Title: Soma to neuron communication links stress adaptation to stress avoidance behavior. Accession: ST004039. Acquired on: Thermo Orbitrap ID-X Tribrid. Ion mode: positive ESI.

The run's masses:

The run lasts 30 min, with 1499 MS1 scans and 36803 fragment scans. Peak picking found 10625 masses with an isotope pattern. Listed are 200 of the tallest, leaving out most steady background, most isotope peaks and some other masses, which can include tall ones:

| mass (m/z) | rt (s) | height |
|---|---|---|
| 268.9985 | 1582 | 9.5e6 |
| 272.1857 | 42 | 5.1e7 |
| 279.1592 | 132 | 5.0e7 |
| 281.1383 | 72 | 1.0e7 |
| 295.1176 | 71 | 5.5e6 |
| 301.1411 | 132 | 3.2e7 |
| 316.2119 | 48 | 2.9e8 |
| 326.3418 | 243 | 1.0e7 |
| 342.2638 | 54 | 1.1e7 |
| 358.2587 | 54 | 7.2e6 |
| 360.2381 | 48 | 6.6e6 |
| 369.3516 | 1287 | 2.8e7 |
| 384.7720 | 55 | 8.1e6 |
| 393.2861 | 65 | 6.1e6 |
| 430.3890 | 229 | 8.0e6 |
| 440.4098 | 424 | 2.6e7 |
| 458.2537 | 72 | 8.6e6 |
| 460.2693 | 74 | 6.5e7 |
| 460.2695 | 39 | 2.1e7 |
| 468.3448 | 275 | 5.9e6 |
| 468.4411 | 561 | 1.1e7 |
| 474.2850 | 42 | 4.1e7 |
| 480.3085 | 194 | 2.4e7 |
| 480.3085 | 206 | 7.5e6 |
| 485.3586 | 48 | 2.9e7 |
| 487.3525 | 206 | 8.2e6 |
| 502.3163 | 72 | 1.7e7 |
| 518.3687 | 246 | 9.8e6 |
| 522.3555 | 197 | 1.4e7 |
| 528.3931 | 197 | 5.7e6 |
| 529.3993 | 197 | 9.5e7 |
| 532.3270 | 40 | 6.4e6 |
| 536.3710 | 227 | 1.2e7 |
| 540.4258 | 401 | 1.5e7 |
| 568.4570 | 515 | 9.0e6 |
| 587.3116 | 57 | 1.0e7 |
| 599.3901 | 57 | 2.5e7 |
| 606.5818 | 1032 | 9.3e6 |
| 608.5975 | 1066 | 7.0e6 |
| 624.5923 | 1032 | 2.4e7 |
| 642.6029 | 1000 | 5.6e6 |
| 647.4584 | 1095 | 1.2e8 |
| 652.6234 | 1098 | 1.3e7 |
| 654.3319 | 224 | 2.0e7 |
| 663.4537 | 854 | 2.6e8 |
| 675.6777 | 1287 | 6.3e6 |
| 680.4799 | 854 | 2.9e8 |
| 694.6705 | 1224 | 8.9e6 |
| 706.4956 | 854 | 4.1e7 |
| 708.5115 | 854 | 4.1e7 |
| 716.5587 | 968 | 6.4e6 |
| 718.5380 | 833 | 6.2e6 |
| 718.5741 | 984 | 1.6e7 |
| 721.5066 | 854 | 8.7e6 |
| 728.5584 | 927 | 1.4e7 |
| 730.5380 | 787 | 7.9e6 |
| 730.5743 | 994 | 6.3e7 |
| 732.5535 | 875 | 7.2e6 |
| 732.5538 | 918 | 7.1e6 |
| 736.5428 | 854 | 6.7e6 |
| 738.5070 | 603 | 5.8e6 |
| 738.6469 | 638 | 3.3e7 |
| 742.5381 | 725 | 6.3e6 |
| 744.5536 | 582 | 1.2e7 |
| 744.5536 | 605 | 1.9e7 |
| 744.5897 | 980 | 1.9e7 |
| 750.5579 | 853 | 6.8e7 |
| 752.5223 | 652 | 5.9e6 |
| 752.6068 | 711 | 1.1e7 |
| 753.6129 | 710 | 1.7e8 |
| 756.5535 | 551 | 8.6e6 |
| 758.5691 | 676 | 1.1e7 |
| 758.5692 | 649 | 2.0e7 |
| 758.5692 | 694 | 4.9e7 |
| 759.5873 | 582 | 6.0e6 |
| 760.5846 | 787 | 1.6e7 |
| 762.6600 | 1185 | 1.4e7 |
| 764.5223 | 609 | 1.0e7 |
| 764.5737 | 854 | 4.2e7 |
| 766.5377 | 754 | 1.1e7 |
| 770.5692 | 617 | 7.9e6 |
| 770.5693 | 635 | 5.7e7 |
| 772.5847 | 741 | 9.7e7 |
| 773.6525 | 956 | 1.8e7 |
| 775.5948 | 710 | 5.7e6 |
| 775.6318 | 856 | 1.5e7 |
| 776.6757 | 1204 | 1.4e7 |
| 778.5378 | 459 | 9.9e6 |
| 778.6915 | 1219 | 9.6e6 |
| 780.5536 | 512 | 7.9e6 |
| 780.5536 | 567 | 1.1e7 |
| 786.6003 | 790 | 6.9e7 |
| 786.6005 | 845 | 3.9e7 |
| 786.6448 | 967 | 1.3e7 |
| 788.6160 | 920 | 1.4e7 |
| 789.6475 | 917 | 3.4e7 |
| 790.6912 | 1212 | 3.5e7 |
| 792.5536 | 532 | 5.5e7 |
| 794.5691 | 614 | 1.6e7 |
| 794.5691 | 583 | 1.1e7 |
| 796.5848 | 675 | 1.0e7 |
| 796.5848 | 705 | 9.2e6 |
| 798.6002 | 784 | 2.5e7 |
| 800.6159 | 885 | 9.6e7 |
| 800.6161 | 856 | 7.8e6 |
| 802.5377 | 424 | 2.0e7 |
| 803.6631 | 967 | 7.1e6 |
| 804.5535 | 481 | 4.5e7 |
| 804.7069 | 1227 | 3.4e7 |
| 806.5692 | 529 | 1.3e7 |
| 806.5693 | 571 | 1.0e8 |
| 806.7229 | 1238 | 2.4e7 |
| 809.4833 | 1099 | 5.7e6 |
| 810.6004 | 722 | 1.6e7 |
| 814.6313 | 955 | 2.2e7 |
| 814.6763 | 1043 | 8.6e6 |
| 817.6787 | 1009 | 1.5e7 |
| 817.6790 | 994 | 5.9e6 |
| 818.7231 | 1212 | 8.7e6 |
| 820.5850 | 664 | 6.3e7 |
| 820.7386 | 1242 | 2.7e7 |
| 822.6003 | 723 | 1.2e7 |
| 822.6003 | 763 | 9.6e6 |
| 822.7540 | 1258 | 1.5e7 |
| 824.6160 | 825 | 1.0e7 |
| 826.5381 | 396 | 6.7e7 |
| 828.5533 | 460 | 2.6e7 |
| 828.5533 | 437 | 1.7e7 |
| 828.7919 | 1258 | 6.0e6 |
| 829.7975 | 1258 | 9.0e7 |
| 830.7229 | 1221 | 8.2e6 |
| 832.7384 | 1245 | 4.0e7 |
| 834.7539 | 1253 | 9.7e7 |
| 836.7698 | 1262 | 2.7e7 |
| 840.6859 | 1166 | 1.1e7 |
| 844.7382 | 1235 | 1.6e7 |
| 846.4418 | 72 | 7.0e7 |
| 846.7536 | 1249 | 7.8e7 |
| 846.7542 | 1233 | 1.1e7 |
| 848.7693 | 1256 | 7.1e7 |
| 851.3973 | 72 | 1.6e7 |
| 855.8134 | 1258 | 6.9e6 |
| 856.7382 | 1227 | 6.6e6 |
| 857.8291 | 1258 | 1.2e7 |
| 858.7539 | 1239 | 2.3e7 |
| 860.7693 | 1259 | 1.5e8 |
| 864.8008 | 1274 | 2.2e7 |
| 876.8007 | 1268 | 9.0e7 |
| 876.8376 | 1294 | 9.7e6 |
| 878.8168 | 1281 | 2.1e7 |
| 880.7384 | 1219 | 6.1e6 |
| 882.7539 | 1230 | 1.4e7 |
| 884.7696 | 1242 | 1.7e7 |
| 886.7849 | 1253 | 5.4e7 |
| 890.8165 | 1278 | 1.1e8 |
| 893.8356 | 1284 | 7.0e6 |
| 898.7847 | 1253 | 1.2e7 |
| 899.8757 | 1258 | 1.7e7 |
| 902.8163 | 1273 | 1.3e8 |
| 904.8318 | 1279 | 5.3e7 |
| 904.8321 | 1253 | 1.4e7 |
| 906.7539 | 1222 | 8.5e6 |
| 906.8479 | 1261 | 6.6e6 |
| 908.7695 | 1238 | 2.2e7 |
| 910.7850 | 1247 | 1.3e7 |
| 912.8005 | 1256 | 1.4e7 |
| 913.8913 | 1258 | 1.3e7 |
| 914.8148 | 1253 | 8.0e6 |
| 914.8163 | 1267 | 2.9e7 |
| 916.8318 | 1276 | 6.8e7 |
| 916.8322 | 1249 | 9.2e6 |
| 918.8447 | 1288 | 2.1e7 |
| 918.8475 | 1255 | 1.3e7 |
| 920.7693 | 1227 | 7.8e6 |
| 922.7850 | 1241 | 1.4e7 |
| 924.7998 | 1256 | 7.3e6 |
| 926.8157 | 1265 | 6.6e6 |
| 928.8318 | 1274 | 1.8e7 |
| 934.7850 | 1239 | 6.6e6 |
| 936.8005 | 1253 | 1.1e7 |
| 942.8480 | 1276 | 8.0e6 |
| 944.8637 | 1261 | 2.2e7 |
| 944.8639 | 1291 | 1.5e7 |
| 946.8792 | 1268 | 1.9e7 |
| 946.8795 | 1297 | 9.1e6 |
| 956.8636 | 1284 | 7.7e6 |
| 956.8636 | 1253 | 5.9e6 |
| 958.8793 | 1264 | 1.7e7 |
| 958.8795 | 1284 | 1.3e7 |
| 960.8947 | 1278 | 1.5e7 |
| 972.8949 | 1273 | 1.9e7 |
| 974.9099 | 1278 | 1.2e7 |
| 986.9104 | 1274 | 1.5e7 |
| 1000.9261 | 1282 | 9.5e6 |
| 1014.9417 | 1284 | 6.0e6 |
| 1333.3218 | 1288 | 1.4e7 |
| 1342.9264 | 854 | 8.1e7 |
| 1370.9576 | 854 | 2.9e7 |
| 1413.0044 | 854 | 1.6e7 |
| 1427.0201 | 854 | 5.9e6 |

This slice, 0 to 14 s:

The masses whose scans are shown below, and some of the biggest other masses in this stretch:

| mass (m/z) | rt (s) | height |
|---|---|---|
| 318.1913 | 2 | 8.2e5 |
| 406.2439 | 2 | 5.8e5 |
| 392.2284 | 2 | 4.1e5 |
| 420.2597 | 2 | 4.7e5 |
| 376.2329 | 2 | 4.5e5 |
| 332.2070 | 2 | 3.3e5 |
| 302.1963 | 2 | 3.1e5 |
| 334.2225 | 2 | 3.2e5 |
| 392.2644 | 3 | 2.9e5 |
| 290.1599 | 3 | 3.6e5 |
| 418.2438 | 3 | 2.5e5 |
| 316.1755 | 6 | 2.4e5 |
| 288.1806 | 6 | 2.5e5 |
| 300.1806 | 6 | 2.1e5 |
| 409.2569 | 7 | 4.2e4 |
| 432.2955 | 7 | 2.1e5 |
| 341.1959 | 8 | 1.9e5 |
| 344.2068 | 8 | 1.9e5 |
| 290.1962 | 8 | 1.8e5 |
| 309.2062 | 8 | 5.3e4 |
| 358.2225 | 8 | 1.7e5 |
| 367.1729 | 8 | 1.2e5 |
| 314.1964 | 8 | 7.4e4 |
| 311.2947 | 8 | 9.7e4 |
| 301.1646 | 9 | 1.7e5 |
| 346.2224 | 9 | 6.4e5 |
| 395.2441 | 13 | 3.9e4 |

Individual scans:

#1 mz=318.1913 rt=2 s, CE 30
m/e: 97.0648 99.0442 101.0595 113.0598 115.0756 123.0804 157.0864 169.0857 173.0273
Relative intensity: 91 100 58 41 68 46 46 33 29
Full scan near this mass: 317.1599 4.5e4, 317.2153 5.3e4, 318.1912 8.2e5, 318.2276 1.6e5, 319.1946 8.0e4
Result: Best ion formula, uncertain: C15H28NO6+. Estimated probability 0.87.
Peaks: 97.0648: C6H9O+; 99.0442: C5H7O2+; 101.0595: C5H9O2+; 113.0598: C6H9O2+; 115.0756: C6H11O2+; 123.0804: C8H11O+; 157.0864: C8H13O3+; 169.0857: C9H13O3+

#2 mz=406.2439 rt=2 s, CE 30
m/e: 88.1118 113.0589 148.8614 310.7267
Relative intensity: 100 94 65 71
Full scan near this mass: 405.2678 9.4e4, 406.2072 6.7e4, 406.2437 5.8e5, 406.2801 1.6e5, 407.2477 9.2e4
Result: Best ion formula, uncertain: C19H36NO8+. A better scan would help confirm this. Estimated probability 0.75.
Peaks: 113.0589: C6H9O2+

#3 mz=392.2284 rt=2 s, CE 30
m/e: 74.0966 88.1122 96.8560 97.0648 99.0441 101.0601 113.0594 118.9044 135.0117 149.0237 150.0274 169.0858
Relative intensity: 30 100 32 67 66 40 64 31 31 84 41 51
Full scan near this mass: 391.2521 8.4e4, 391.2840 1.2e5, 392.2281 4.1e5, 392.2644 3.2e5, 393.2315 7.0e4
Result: The ion is C18H34NO8+. A better scan would help confirm this. Estimated probability 0.97. The spectrum may be mixed.
Peaks: 97.0648: C6H9O+; 99.0441: C5H7O2+; 101.0601: C5H9O2+; 113.0594: C6H9O2+; 149.0237: C8H5O3+; 169.0858: C9H13O3+

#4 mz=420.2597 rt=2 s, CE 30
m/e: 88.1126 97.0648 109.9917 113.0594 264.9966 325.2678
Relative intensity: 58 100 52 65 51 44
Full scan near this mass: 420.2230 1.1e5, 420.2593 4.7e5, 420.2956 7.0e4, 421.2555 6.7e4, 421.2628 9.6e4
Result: Best ion formula, uncertain: C20H38NO8+. A better scan would help confirm this. Estimated probability 0.87.
Peaks: 97.0648: C6H9O+; 113.0594: C6H9O2+

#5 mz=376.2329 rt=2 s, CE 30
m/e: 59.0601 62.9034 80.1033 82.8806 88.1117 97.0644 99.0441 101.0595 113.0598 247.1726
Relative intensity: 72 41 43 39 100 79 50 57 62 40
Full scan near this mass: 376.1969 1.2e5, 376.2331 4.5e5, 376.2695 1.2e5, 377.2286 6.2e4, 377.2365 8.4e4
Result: Best ion formula, uncertain: C18H34NO7+. A better scan would help confirm this. Estimated probability 0.69.
Peaks: 88.1117: C5H14N+; 97.0644: C6H9O+; 99.0441: C5H7O2+; 101.0595: C5H9O2+; 113.0598: C6H9O2+

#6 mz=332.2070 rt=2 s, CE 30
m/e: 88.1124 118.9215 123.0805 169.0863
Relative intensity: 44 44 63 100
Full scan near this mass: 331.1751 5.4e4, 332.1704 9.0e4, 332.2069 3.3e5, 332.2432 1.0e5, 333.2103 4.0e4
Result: Best ion formula, uncertain: C16H30NO6+. A better scan would help confirm this. Estimated probability 0.89.
Peaks: 88.1124: C5H14N+; 123.0805: C8H11O+; 169.0863: C9H13O3+

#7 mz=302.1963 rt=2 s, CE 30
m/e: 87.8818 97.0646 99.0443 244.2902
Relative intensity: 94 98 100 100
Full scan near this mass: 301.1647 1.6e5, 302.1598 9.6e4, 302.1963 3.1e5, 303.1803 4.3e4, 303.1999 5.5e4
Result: Best ion formula, uncertain: C15H28NO5+. Estimated probability 0.85.
Peaks: 97.0646: C6H9O+; 99.0443: C5H7O2+

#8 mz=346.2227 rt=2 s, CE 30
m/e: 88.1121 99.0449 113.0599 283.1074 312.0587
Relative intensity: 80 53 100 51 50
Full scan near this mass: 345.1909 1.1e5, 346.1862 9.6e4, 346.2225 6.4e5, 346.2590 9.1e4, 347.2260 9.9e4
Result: Best ion formula, uncertain: C17H32NO6+. A better scan would help confirm this. Estimated probability 0.77.
Peaks: 88.1121: C5H14N+; 99.0449: C5H7O2+; 113.0599: C6H9O2+

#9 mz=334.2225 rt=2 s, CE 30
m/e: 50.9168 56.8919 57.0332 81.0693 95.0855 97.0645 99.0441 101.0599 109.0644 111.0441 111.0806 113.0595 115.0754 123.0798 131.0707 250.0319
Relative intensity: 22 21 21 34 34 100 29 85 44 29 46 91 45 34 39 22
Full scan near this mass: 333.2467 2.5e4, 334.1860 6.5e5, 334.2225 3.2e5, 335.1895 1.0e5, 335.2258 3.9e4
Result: C16H32NO6+; most likely C16H28O6 as [M+NH4]+. No structure assigned. Estimated probability 0.74. The spectrum may be mixed.
Peaks: 57.0332: C3H5O+; 81.0693: C6H9+; 95.0855: C7H11+; 97.0645: C6H9O+; 99.0441: C5H7O2+; 101.0599: C5H9O2+; 109.0644: C7H9O+; 111.0441: C6H7O2+; 111.0806: C7H11O+; 113.0595: C6H9O2+; 115.0754: C6H11O2+; 123.0798: C8H11O+; 131.0707: C6H11O3+

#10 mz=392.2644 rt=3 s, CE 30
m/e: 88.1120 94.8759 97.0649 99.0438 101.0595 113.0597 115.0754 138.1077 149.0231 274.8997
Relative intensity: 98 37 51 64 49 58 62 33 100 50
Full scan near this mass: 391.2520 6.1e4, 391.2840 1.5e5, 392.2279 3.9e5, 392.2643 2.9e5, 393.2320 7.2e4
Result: Best ion formula, uncertain: C19H38NO7+. Estimated probability 0.51. The spectrum may be mixed.
Peaks: 88.1120: C5H14N+; 97.0649: C6H9O+; 99.0438: C5H7O2+; 101.0595: C5H9O2+; 113.0597: C6H9O2+; 115.0754: C6H11O2+; 149.0231: C8H5O3+

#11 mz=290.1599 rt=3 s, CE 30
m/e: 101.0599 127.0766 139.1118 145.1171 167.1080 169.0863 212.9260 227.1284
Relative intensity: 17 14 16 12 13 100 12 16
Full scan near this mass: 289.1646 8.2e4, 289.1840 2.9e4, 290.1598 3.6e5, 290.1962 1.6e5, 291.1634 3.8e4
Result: C13H24NO6+; most likely C13H20O6 as [M+NH4]+. No structure assigned. Estimated probability 0.84.
Peaks: 101.0599: C5H9O2+; 139.1118: C9H15O+; 169.0863: C9H13O3+

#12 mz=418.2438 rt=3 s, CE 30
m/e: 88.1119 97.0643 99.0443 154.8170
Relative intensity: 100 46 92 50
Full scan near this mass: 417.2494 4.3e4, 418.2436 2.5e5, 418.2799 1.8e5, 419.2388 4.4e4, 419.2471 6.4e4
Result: Best ion formula, uncertain: C20H36NO8+. Another ion of the same compound would help confirm this. Estimated probability 0.66. The spectrum may be mixed.
Peaks: 88.1119: C5H14N+; 97.0643: C6H9O+; 99.0443: C5H7O2+

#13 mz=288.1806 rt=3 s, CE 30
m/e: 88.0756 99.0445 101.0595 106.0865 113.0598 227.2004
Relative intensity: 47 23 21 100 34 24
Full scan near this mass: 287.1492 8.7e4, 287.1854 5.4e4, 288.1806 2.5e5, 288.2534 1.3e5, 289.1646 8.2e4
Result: The ion is C14H26NO5+. A better scan would help confirm this. Estimated probability 0.95.
Peaks: 88.0756: C4H10NO+; 99.0445: C5H7O2+; 101.0595: C5H9O2+; 106.0865: C4H12NO2+; 113.0598: C6H9O2+

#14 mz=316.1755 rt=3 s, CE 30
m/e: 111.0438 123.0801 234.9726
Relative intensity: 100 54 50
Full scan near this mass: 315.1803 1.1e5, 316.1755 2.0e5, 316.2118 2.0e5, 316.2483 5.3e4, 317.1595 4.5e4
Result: Best ion formula, uncertain: C15H26NO6+. Estimated probability 0.79. The spectrum may be mixed.
Peaks: 111.0438: C6H7O2+; 123.0801: C8H11O+

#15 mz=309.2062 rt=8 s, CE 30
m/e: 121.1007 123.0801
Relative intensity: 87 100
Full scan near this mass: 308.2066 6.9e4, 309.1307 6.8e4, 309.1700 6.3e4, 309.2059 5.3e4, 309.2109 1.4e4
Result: Best ion formula, uncertain: C18H29O4+. Estimated probability 0.84. The spectrum may be mixed.
Peaks: 121.1007: C9H13+; 123.0801: C8H11O+

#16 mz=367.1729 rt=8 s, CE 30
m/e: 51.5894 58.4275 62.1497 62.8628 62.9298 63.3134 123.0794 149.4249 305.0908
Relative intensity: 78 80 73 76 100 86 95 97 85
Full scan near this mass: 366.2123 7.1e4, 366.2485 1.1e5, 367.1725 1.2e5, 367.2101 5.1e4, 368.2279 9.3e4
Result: The ion is C17H28NaO7+. Another ion of the same compound would help confirm this. Some main peaks are unassigned, so the spectrum may be mixed. The spectrum may be mixed.

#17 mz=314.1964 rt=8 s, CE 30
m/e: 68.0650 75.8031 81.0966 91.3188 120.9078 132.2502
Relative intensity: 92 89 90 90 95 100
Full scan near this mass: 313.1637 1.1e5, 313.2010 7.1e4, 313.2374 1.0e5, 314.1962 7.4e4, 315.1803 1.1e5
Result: Best ion formula, uncertain: C16H28NO5+. Another ion of the same compound would help confirm this. Some main peaks are unassigned, so the spectrum may be mixed. The spectrum may be mixed.

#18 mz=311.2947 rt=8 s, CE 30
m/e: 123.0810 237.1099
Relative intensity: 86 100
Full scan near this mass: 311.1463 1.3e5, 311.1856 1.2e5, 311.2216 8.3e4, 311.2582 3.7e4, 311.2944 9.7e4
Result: The ion is C20H39O2+. A better scan would help confirm this. The spectrum may be mixed.

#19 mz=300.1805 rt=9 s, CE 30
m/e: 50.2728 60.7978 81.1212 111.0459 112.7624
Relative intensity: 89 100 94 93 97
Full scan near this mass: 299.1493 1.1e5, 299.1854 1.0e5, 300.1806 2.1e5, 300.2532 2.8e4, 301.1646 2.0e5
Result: Best ion formula, uncertain: C15H26NO5+. A better scan would help confirm this. Some main peaks are unassigned, so the spectrum may be mixed.

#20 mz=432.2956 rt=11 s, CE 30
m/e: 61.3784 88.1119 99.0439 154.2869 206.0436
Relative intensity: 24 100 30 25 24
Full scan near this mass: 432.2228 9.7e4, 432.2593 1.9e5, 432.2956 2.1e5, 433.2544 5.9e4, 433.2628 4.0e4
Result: Best ion formula, uncertain: C22H42NO7+. A better scan would help confirm this. Estimated probability 0.87. The spectrum may be mixed.
Peaks: 88.1119: C5H14N+; 99.0439: C5H7O2+

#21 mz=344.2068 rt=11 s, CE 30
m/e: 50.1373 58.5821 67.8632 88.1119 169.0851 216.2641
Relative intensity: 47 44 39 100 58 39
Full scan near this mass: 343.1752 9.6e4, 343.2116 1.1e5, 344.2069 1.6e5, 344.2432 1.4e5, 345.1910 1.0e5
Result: Best ion formula, uncertain: C17H30NO6+. A better scan would help confirm this. Some main peaks are unassigned, so the spectrum may be mixed. The spectrum may be mixed.

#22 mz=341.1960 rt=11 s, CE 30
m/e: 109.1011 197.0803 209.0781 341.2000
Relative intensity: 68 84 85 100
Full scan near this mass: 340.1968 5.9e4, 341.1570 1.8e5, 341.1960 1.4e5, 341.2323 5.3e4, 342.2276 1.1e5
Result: Best ion formula, uncertain: C18H29O6+. A better scan would help confirm this. Estimated probability 0.78. The spectrum may be mixed.
Peaks: 109.1011: C8H13+; 197.0803: C10H13O4+

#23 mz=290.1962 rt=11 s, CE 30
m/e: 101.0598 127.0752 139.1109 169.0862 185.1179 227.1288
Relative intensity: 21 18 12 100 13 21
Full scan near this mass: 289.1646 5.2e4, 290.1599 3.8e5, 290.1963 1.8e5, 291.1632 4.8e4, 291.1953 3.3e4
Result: Best ion formula, uncertain: C14H28NO5+. A better scan would help confirm this. Some main peaks are unassigned, so the spectrum may be mixed. The spectrum may be mixed.

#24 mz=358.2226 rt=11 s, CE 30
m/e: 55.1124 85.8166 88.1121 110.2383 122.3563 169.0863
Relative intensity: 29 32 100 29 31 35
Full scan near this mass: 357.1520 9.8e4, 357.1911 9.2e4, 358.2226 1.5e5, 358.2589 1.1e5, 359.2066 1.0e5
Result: Best ion formula, uncertain: C18H32NO6+. Estimated probability 0.66. The spectrum may be mixed.
Peaks: 88.1121: C5H14N+; 169.0863: C9H13O3+

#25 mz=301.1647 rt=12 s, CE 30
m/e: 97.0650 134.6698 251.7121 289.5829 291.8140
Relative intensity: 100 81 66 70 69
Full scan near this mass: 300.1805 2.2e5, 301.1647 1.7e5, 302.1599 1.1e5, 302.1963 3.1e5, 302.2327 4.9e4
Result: Best ion formula, uncertain: C15H25O6+. A better scan would help confirm this. Some main peaks are unassigned, so the spectrum may be mixed.

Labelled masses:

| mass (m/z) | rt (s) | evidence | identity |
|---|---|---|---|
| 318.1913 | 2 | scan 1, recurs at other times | tentatively C15H28NO6+ (perhaps background, or a peak's tail) |
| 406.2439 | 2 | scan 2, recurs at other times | tentatively C19H36NO8+ (perhaps background, or a peak's tail) |
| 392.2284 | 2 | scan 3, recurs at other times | probably C18H34NO8+ (the spectrum may be mixed) (perhaps background, or a peak's tail) |
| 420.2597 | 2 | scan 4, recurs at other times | tentatively C20H38NO8+ (perhaps background, or a peak's tail) |
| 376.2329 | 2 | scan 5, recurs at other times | tentatively C18H34NO7+ (perhaps background, or a peak's tail) |
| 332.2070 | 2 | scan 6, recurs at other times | tentatively C16H30NO6+ (perhaps background, or a peak's tail) |
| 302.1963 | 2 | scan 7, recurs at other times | tentatively C15H28NO5+ (perhaps background, or a peak's tail) |
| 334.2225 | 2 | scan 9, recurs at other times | probably C16H28O6 [M+NH4]+ (the spectrum may be mixed) (perhaps background, or a peak's tail) |
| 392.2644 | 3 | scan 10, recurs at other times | tentatively C19H38NO7+ (the spectrum may be mixed) (perhaps background, or a peak's tail) |
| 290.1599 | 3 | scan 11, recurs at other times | probably C13H20O6 [M+NH4]+ (perhaps background, or a peak's tail) |
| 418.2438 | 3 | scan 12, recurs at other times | tentatively C20H36NO8+ (the spectrum may be mixed) (perhaps background, or a peak's tail) |
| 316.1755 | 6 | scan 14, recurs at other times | tentatively C15H26NO6+ (the spectrum may be mixed) (perhaps background, or a peak's tail) |
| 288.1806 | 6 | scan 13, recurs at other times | probably C14H26NO5+ (perhaps background, or a peak's tail) |
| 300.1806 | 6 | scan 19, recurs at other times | tentatively C15H26NO5+ (the spectrum may be mixed) (perhaps background, or a peak's tail) |
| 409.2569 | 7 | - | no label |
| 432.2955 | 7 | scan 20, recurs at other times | tentatively C22H42NO7+ (the spectrum may be mixed) (perhaps background, or a peak's tail) |
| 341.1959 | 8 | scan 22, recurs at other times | tentatively C18H29O6+ (the spectrum may be mixed) (perhaps background, or a peak's tail) |
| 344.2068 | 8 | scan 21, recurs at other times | tentatively C17H30NO6+ (the spectrum may be mixed) (perhaps background, or a peak's tail) |
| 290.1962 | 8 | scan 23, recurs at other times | tentatively C14H28NO5+ (the spectrum may be mixed) (perhaps background, or a peak's tail) |
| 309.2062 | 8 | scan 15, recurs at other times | tentatively C18H29O4+ (the spectrum may be mixed) (perhaps background, or a peak's tail) |
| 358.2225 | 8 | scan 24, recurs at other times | tentatively C18H32NO6+ (the spectrum may be mixed) (perhaps background, or a peak's tail) |
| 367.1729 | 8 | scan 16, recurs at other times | probably C17H28NaO7+ (the spectrum may be mixed) (perhaps background, or a peak's tail) |
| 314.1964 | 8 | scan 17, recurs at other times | tentatively C16H28NO5+ (the spectrum may be mixed) (perhaps background, or a peak's tail) |
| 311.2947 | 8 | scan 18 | probably C20H39O2+ (the spectrum may be mixed) |
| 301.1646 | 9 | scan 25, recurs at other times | tentatively C15H25O6+ (the spectrum may be mixed) (perhaps background, or a peak's tail) |
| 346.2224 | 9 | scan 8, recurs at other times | tentatively C17H32NO6+ (perhaps background, or a peak's tail) |
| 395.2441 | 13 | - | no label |